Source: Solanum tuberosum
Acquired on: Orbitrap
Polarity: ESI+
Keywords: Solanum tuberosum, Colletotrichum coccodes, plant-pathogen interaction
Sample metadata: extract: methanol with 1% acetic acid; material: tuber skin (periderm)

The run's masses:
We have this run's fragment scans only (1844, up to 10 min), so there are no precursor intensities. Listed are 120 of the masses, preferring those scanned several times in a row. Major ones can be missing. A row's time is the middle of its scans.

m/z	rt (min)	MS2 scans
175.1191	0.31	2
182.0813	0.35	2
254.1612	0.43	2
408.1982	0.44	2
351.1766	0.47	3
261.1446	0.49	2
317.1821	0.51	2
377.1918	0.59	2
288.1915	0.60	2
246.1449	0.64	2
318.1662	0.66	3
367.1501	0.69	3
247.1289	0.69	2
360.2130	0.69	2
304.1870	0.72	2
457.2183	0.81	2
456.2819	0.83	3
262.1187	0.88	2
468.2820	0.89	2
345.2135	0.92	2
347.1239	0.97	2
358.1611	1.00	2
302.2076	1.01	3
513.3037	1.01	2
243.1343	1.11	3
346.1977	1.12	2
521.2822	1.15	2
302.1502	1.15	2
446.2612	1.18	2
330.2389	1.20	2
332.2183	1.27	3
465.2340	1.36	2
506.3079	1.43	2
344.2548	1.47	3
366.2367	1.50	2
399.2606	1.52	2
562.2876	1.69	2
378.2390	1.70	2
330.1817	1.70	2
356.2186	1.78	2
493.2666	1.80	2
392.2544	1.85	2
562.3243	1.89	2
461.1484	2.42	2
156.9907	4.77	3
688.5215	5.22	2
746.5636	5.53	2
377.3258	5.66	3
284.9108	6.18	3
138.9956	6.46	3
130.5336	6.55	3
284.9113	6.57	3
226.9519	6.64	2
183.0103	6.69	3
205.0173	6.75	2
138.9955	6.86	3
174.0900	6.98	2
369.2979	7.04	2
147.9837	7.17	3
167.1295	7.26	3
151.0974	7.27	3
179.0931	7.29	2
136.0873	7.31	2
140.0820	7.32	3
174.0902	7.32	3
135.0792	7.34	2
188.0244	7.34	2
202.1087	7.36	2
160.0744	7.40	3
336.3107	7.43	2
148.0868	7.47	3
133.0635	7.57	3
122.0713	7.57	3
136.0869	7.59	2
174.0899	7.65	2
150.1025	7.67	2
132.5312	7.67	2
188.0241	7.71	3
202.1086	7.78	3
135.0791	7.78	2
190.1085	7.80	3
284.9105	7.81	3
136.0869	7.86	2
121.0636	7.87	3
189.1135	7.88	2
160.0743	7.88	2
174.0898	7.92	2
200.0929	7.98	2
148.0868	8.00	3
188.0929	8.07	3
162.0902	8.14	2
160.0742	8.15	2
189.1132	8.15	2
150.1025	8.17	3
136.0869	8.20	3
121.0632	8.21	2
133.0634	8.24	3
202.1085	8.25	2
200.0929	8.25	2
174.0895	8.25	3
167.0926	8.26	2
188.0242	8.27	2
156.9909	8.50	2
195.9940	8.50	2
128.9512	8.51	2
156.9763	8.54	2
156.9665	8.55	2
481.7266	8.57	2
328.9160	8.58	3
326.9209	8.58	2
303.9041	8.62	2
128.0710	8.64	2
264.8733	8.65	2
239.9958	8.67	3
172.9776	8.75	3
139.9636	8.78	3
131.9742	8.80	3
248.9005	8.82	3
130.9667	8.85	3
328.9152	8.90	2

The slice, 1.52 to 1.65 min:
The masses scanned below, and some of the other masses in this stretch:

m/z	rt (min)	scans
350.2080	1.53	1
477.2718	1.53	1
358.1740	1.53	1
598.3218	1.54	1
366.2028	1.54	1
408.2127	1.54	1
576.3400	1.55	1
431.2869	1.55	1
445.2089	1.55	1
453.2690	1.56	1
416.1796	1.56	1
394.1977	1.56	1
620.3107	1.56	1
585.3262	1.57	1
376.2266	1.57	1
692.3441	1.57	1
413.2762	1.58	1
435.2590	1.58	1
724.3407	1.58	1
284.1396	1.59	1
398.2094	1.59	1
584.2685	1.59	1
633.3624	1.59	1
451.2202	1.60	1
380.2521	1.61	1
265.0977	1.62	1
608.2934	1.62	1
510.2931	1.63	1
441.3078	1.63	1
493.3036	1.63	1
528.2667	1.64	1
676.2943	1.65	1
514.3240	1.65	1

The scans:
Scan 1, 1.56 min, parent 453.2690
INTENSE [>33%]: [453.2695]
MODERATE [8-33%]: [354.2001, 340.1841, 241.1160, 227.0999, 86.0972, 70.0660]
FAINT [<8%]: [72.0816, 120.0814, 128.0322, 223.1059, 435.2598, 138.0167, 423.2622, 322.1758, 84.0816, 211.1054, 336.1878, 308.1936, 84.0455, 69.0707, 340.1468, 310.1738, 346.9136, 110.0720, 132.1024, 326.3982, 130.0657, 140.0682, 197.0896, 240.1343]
Ion C20H38N4NaO6+, likely [M+Na]+ of C20H38N4O6; structure open. (p = 0.98). Likely class: Polypeptides.
Peak assignments:
- 453.2695 C20H38N4NaO6+ (precursor)
- 435.2598 C20H36N4NaO5+ loss of H2O
- 354.2001 C15H29N3NaO5+ loss of C5H9NO
- 340.1841 C14H27N3NaO5+
- 310.1738 C13H25N3NaO4+
- 241.1160 C9H18N2NaO4+
- 240.1343 C11H18N3O3+
- 223.1059 C9H16N2NaO3+
- 211.1054 C8H16N2NaO3+
- 197.0896 C7H14N2NaO3+
- 140.0682 C5H11NNaO2+
- 138.0167 C4H5NNaO3+
- 132.1024 C6H14NO2+
- 130.0657 C9H8N+
- 128.0322 C3H7NNaO3+
- 120.0814 C8H10N+
- 110.0720 C5H8N3+
- 86.0972 C5H12N+
- 84.0816 C5H10N+
- 84.0455 C4H6NO+
- 72.0816 C4H10N+
- 70.0660 C4H8N+
- 69.0707 C5H9+

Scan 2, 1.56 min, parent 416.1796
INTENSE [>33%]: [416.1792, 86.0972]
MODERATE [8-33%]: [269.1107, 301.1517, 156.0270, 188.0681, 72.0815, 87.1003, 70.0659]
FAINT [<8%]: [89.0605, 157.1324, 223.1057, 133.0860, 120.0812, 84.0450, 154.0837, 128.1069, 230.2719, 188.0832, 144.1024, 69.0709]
Ion C19H27N3NaO6+, likely [M+Na]+ of C19H27N3O6; structure open. (p = 0.98). Likely class: Polypeptides.
Peak assignments:
- 416.1792 C19H27N3NaO6+ (precursor)
- 301.1517 C15H22N2NaO3+
- 269.1107 C10H18N2NaO5+
- 223.1057 C9H16N2NaO3+
- 188.0681 C9H11NNaO2+
- 156.0270 C4H7NNaO4+
- 154.0837 C6H13NNaO2+
- 144.1024 C7H14NO2+
- 133.0860 C6H13O3+
- 128.1069 C7H14NO+
- 120.0812 C8H10N+
- 89.0605 C4H9O2+
- 86.0972 C5H12N+
- 84.0450 C4H6NO+
- 72.0815 C4H10N+
- 70.0659 C4H8N+
- 69.0709 C5H9+

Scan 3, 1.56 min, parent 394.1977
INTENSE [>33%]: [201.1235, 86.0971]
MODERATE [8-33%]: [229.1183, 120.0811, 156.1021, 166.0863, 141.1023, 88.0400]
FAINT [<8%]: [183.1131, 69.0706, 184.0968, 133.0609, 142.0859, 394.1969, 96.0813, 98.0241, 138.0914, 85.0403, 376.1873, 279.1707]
Comes out with scan 2, and the two masses fit one molecule, C19H27N3O6, as [M+Na]+ there and [M+H]+ here. [M+H]+ of C19H27N3O6; a weak lead is Asp-Ile-Phe, CCC(C)C(NC(=O)C(N)CC(=O)O)C(=O)NC(Cc1ccccc1)C(=O)O or something close to it. (p = 0.52). Likely class: Polypeptides.
Peak assignments:
- 394.1969 C19H28N3O6+ (precursor)
- 229.1183 C10H17N2O4+
- 201.1235 C9H17N2O3+
- 183.1131 C9H15N2O2+
- 166.0863 C9H12NO2+
- 156.1021 C8H14NO2+
- 141.1023 C7H13N2O+
- 120.0811 C8H10N+
- 88.0400 C3H6NO2+
- 86.0971 C5H12N+
- 69.0706 C5H9+

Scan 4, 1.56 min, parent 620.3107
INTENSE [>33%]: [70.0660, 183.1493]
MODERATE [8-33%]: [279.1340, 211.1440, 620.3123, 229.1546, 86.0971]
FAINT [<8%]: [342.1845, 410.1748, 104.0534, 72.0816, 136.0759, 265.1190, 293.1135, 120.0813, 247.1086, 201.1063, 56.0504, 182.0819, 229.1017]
Small ions: 86.0971 C5H12N+, 72.0816 C4H10N+.

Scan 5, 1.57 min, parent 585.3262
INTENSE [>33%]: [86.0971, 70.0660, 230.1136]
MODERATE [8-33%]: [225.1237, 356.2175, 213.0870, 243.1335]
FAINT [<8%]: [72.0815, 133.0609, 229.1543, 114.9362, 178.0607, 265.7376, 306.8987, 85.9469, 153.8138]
Ion C26H45N6O9+, likely [M+H]+ of C26H44N6O9; structure open. (p = 0.97).
Peak assignments:
- 243.1335 C11H19N2O4+
- 230.1136 C9H16N3O4+
- 229.1543 C11H21N2O3+
- 225.1237 C11H17N2O3+
- 213.0870 C9H13N2O4+
- 133.0609 C4H9N2O3+
- 86.0971 C5H12N+
- 72.0815 C4H10N+
- 70.0660 C4H8N+

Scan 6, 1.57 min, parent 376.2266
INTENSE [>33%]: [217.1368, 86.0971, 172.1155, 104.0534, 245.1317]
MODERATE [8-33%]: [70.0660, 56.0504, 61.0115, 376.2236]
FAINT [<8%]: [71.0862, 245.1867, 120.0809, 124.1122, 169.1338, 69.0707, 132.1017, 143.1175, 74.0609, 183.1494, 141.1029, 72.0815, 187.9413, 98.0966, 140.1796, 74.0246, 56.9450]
Ion C17H34N3O4S+, likely [M+H]+ of C17H33N3O4S; structure open. This ion alone may not settle the call. (p = 0.73).
Peak assignments:
- 376.2236 C17H34N3O4S+ (precursor)
- 245.1867 C12H25N2O3+
- 245.1317 C11H21N2O2S+
- 217.1368 C10H21N2OS+
- 172.1155 C9H18NS+
- 169.1338 C9H17N2O+
- 132.1017 C6H14NO2+
- 124.1122 C8H14N+
- 120.0809 C8H10N+
- 104.0534 C4H10NS+
- 86.0971 C5H12N+
- 71.0862 C5H11+
- 70.0660 C4H8N+
- 69.0707 C5H9+
- 61.0115 C2H5S+
- 56.0504 C3H6N+

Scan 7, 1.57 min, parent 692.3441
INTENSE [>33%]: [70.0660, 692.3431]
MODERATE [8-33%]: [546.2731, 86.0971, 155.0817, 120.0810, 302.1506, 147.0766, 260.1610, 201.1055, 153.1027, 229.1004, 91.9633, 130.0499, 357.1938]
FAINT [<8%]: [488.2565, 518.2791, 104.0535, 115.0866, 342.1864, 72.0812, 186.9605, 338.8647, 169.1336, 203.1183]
Small ions: 155.0817 C7H11N2O2+, 153.1027 C8H13N2O+, 147.0766 C5H11N2O3+, 130.0499 C5H8NO3+, 120.0810 C8H10N+, 115.0866 C5H11N2O+, 86.0971 C5H12N+.

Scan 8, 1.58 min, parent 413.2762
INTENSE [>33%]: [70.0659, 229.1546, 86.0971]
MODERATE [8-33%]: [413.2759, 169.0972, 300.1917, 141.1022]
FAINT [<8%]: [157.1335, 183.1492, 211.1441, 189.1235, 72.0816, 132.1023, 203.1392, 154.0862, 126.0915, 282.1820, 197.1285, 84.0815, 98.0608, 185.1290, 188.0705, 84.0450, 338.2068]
Ion C20H37N4O5+, likely [M+H]+ of C20H36N4O5; structure open. (p = 0.98). Likely class: Polypeptides.
Peak assignments:
- 413.2759 C20H37N4O5+ (precursor)
- 300.1917 C14H26N3O4+
- 229.1546 C11H21N2O3+
- 211.1441 C11H19N2O2+
- 183.1492 C10H19N2O+
- 169.0972 C8H13N2O2+
- 157.1335 C8H17N2O+
- 141.1022 C7H13N2O+
- 86.0971 C5H12N+
- 70.0659 C4H8N+

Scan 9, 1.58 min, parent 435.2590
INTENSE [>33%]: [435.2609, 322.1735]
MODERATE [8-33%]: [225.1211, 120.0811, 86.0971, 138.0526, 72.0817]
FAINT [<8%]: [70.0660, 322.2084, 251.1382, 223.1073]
Elutes with scan 8, and together they fit one molecule, C20H36N4O5, as [M+H]+ there and [M+Na]+ here. So this ion is probably C20H36N4NaO5+.
Peak assignments:
- 435.2609 C20H36N4NaO5+ (precursor)
- 322.1735 C14H25N3NaO4+
- 225.1211 C9H18N2NaO3+
- 223.1073 C11H15N2O3+
- 138.0526 C5H9NNaO2+
- 120.0811 C8H10N+
- 86.0971 C5H12N+
- 72.0817 C4H10N+
- 70.0660 C4H8N+

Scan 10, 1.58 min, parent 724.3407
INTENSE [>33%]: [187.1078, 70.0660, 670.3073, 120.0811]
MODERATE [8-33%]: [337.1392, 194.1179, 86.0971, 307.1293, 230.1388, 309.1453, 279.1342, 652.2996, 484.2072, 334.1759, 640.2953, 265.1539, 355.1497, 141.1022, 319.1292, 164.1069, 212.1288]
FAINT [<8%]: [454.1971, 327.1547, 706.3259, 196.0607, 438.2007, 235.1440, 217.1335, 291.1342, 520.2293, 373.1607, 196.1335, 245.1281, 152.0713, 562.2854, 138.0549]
Small ions: 141.1022 C7H13N2O+, 120.0811 C8H10N+, 86.0971 C5H12N+.

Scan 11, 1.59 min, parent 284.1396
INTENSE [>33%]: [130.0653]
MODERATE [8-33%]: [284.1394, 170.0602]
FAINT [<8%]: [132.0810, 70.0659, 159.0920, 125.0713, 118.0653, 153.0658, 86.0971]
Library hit: cyclo(L-Trp-L-Pro); C16H17N3O2; [M+H]+; C1(Cc2c[nH]c3ccccc23)NC(=O)C2CCCN2C1=O. (Organic acids and derivatives / Carboxylic acids and derivatives).
Peak assignments:
- 284.1394 C16H18N3O2+ (precursor)
- 170.0602 C11H8NO+
- 159.0920 C10H11N2+ tryptophan immonium
- 153.0658 C7H9N2O2+
- 132.0810 C9H10N+
- 130.0653 C9H8N+ indolylmethyl (quinolinium)
- 125.0713 C6H9N2O+
- 70.0659 C4H8N+ pyrrolinium (proline/pyrrolidine immonium)

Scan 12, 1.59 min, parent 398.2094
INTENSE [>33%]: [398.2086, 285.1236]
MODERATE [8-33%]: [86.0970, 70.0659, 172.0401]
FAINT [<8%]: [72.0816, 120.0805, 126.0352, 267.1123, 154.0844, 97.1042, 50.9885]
Comes out with scan 6, and the two masses fit one molecule, C17H33N3O4S, as [M+H]+ there and [M+Na]+ here. The ion is then C17H33N3NaO4S+.
Peak assignments:
- 398.2086 C17H33N3NaO4S+ (precursor)
- 285.1236 C11H22N2NaO3S+
- 154.0844 C6H13NNaO2+
- 126.0352 C4H9NNaS+
- 120.0805 C8H10N+
- 86.0970 C5H12N+
- 72.0816 C4H10N+
- 70.0659 C4H8N+

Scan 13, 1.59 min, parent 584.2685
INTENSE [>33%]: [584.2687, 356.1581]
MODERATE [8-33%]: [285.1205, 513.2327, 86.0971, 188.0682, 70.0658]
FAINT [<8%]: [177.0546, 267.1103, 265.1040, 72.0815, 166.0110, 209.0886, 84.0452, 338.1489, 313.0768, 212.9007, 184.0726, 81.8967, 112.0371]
Ion C27H39N5NaO8+, likely [M+Na]+ of C27H39N5O8; structure open. (p = 0.93). Likely class: Polypeptides. This ion alone may not settle the call.
Peak assignments:
- 584.2687 C27H39N5NaO8+ (precursor)
- 513.2327 C24H34N4NaO7+ loss of C3H5NO
- 338.1489 C17H21N3NaO3+
- 209.0886 C5H13N4O5+
- 188.0682 C9H11NNaO2+
- 177.0546 C10H9O3+
- 166.0110 C5H5NNaO4+
- 112.0371 C3H7NNaO2+
- 86.0971 C5H12N+
- 84.0452 C4H6NO+
- 72.0815 C4H10N+
- 70.0658 C4H8N+

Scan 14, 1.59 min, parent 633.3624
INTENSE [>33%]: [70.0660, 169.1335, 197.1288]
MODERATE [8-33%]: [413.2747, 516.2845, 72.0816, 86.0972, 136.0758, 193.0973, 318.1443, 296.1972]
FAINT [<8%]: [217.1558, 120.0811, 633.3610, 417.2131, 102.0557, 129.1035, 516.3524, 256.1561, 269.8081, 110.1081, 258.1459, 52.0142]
Ion C31H49N6O8+, likely [M+H]+ of C31H48N6O8; structure open. (p = 0.93). Likely class: Polypeptides.
Possible structures for C31H48N6O8 [M+H]+ (probability):
- CC(C)C(NC(=O)C(NC(=O)C(NC(=O)C1CCCN1C(=O)C(Cc1ccc(O)cc1)NC(=O)CN)C(C)C)C(C)C)C(=O)O (in silico) 22%
- not listed 78%
Peak assignments:
- 633.3610 C31H49N6O8+ (precursor)
- 417.2131 C21H29N4O5+
- 296.1972 C15H26N3O3+
- 217.1558 C10H21N2O3+
- 197.1288 C10H17N2O2+
- 193.0973 C10H13N2O2+
- 169.1335 C9H17N2O+
- 136.0758 C8H10NO+
- 120.0811 C8H10N+
- 86.0972 C5H12N+
- 72.0816 C4H10N+
- 70.0660 C4H8N+

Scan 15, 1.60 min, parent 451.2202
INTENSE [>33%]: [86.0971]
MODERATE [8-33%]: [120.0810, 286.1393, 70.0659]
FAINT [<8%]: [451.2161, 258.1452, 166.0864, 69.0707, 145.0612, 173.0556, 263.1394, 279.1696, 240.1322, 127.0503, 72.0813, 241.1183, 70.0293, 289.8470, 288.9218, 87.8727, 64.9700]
Small ions: 120.0810 C8H10N+, 86.0971 C5H12N+, 70.0659 C4H8N+.

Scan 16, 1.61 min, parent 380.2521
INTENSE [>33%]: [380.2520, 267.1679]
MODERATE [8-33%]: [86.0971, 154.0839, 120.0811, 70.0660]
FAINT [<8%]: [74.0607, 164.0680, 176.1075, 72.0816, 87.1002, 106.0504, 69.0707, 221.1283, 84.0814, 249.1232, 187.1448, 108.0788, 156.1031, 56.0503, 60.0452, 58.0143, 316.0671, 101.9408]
[M+Na]+ of C18H35N3O4; a weak lead is Leu-Leu-Ile, CCC(C)C(NC(=O)C(CC(C)C)NC(=O)C(N)CC(C)C)C(=O)O or something close to it. This ion alone may not settle the call. (p = 0.51).
Peak assignments:
- 380.2520 C18H35N3NaO4+ (precursor)
- 267.1679 C12H24N2NaO3+
- 187.1448 C9H19N2O2+
- 176.1075 C11H14NO+
- 164.0680 C7H11NNaO2+
- 154.0839 C6H13NNaO2+
- 120.0811 C8H10N+
- 108.0788 C5H11NNa+
- 106.0504 C3H8NO3+
- 86.0971 C5H12N+
- 84.0814 C5H10N+
- 74.0607 C3H8NO+
- 72.0816 C4H10N+
- 70.0660 C4H8N+
- 69.0707 C5H9+

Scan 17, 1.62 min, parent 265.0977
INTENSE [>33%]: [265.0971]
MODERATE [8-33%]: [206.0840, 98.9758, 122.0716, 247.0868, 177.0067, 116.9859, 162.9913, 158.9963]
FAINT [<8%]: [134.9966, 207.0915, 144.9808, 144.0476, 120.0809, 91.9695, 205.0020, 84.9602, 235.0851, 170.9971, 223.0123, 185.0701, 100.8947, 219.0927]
Ion C16H13N2O2+, likely [M+H]+ of C16H12N2O2; structure open.

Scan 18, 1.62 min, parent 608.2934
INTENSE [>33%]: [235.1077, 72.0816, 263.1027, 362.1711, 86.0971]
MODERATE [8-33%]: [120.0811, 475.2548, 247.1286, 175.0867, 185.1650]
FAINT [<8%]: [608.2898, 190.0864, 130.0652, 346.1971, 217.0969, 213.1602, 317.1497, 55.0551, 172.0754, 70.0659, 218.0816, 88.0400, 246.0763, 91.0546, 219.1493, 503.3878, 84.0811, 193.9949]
Ion C28H42N5O10+, likely [M+H]+ of C28H41N5O10; structure open. (p = 1.00).
Possible structures for C28H41N5O10 [M+H]+ (probability):
- CC(C)CC(NC(=O)C(NC(=O)C(Cc1ccccc1)NC(=O)C(N)CC(=O)O)C(C)C)C(=O)NC(CC(=O)O)C(=O)O (in silico) 11%
- CCC(C)C(NC(=O)C(NC(=O)C(Cc1ccccc1)NC(=O)C(N)CC(=O)O)C(C)C)C(=O)NC(CC(=O)O)C(=O)O (in silico) 4%
- not listed 85%
Peak assignments:
- 608.2898 C28H42N5O10+ (precursor)
- 362.1711 C18H24N3O5+
- 346.1971 C15H28N3O6+
- 263.1027 C13H15N2O4+
- 247.1286 C10H19N2O5+
- 235.1077 C12H15N2O3+
- 217.0969 C12H13N2O2+
- 213.1602 C11H21N2O2+
- 190.0864 C11H12NO2+
- 185.1650 C10H21N2O+
- 175.0867 C10H11N2O+
- 130.0652 C9H8N+
- 120.0811 C8H10N+
- 86.0971 C5H12N+
- 72.0816 C4H10N+

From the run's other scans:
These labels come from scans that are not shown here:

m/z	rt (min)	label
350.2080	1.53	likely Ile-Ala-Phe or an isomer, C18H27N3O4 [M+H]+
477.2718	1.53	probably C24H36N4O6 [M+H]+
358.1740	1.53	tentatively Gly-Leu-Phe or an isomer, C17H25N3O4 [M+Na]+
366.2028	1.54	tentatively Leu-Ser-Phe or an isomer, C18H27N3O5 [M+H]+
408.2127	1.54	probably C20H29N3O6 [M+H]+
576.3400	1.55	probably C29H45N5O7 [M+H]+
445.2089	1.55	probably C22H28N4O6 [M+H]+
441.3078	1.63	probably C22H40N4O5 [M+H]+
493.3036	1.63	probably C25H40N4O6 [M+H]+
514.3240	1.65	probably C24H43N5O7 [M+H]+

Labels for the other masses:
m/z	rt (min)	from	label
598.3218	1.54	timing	probably [M+Na]+ of the molecule that gives 576.3400 (C29H45N5O7)
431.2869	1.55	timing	probably [M+H]+ of the molecule that gives 453.2690 (C20H38N4O6)
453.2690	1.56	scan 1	probably C20H38N4O6 [M+Na]+
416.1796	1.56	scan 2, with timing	probably [M+Na]+ of the molecule that gives 394.1977 (tentatively Asp-Ile-Phe or an isomer)
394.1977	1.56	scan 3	tentatively Asp-Ile-Phe or an isomer, C19H27N3O6 [M+H]+
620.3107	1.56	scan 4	unknown
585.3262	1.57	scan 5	probably C26H44N6O9 [M+H]+
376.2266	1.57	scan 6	probably C17H33N3O4S [M+H]+
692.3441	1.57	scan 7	unknown
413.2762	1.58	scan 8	probably C20H36N4O5 [M+H]+
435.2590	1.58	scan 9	probably C20H36N4O5 [M+Na]+
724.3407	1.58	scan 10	unknown
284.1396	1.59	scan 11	putatively cyclo(L-Trp-L-Pro), C16H17N3O2 [M+H]+
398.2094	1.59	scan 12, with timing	probably [M+Na]+ of the molecule that gives 376.2266 (C17H33N3O4S)
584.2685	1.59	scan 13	probably C27H39N5O8 [M+Na]+
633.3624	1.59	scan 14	probably C31H48N6O8 [M+H]+
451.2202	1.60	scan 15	unknown
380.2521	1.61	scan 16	tentatively Leu-Leu-Ile or an isomer, C18H35N3O4 [M+Na]+
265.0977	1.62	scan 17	probably C16H12N2O2 [M+H]+
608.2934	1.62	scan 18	probably C28H41N5O10 [M+H]+
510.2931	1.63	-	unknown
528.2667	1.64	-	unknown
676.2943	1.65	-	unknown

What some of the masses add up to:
- At 1.55 min, 2 masses probably come from one molecule, C29H45N5O7: 576.3400 [M+H]+ and 598.3218 [M+Na]+.
- At 1.56 min, 2 masses probably come from one molecule, C20H38N4O6: 453.2690 [M+Na]+ and 431.2869 [M+H]+.
- At 1.56 min, 2 masses probably come from one molecule, tentatively Asp-Ile-Phe or an isomer (C19H27N3O6): 394.1977 [M+H]+ and 416.1796 [M+Na]+.
- At 1.57 min, 2 masses probably come from one molecule, C17H33N3O4S: 376.2266 [M+H]+ and 398.2094 [M+Na]+.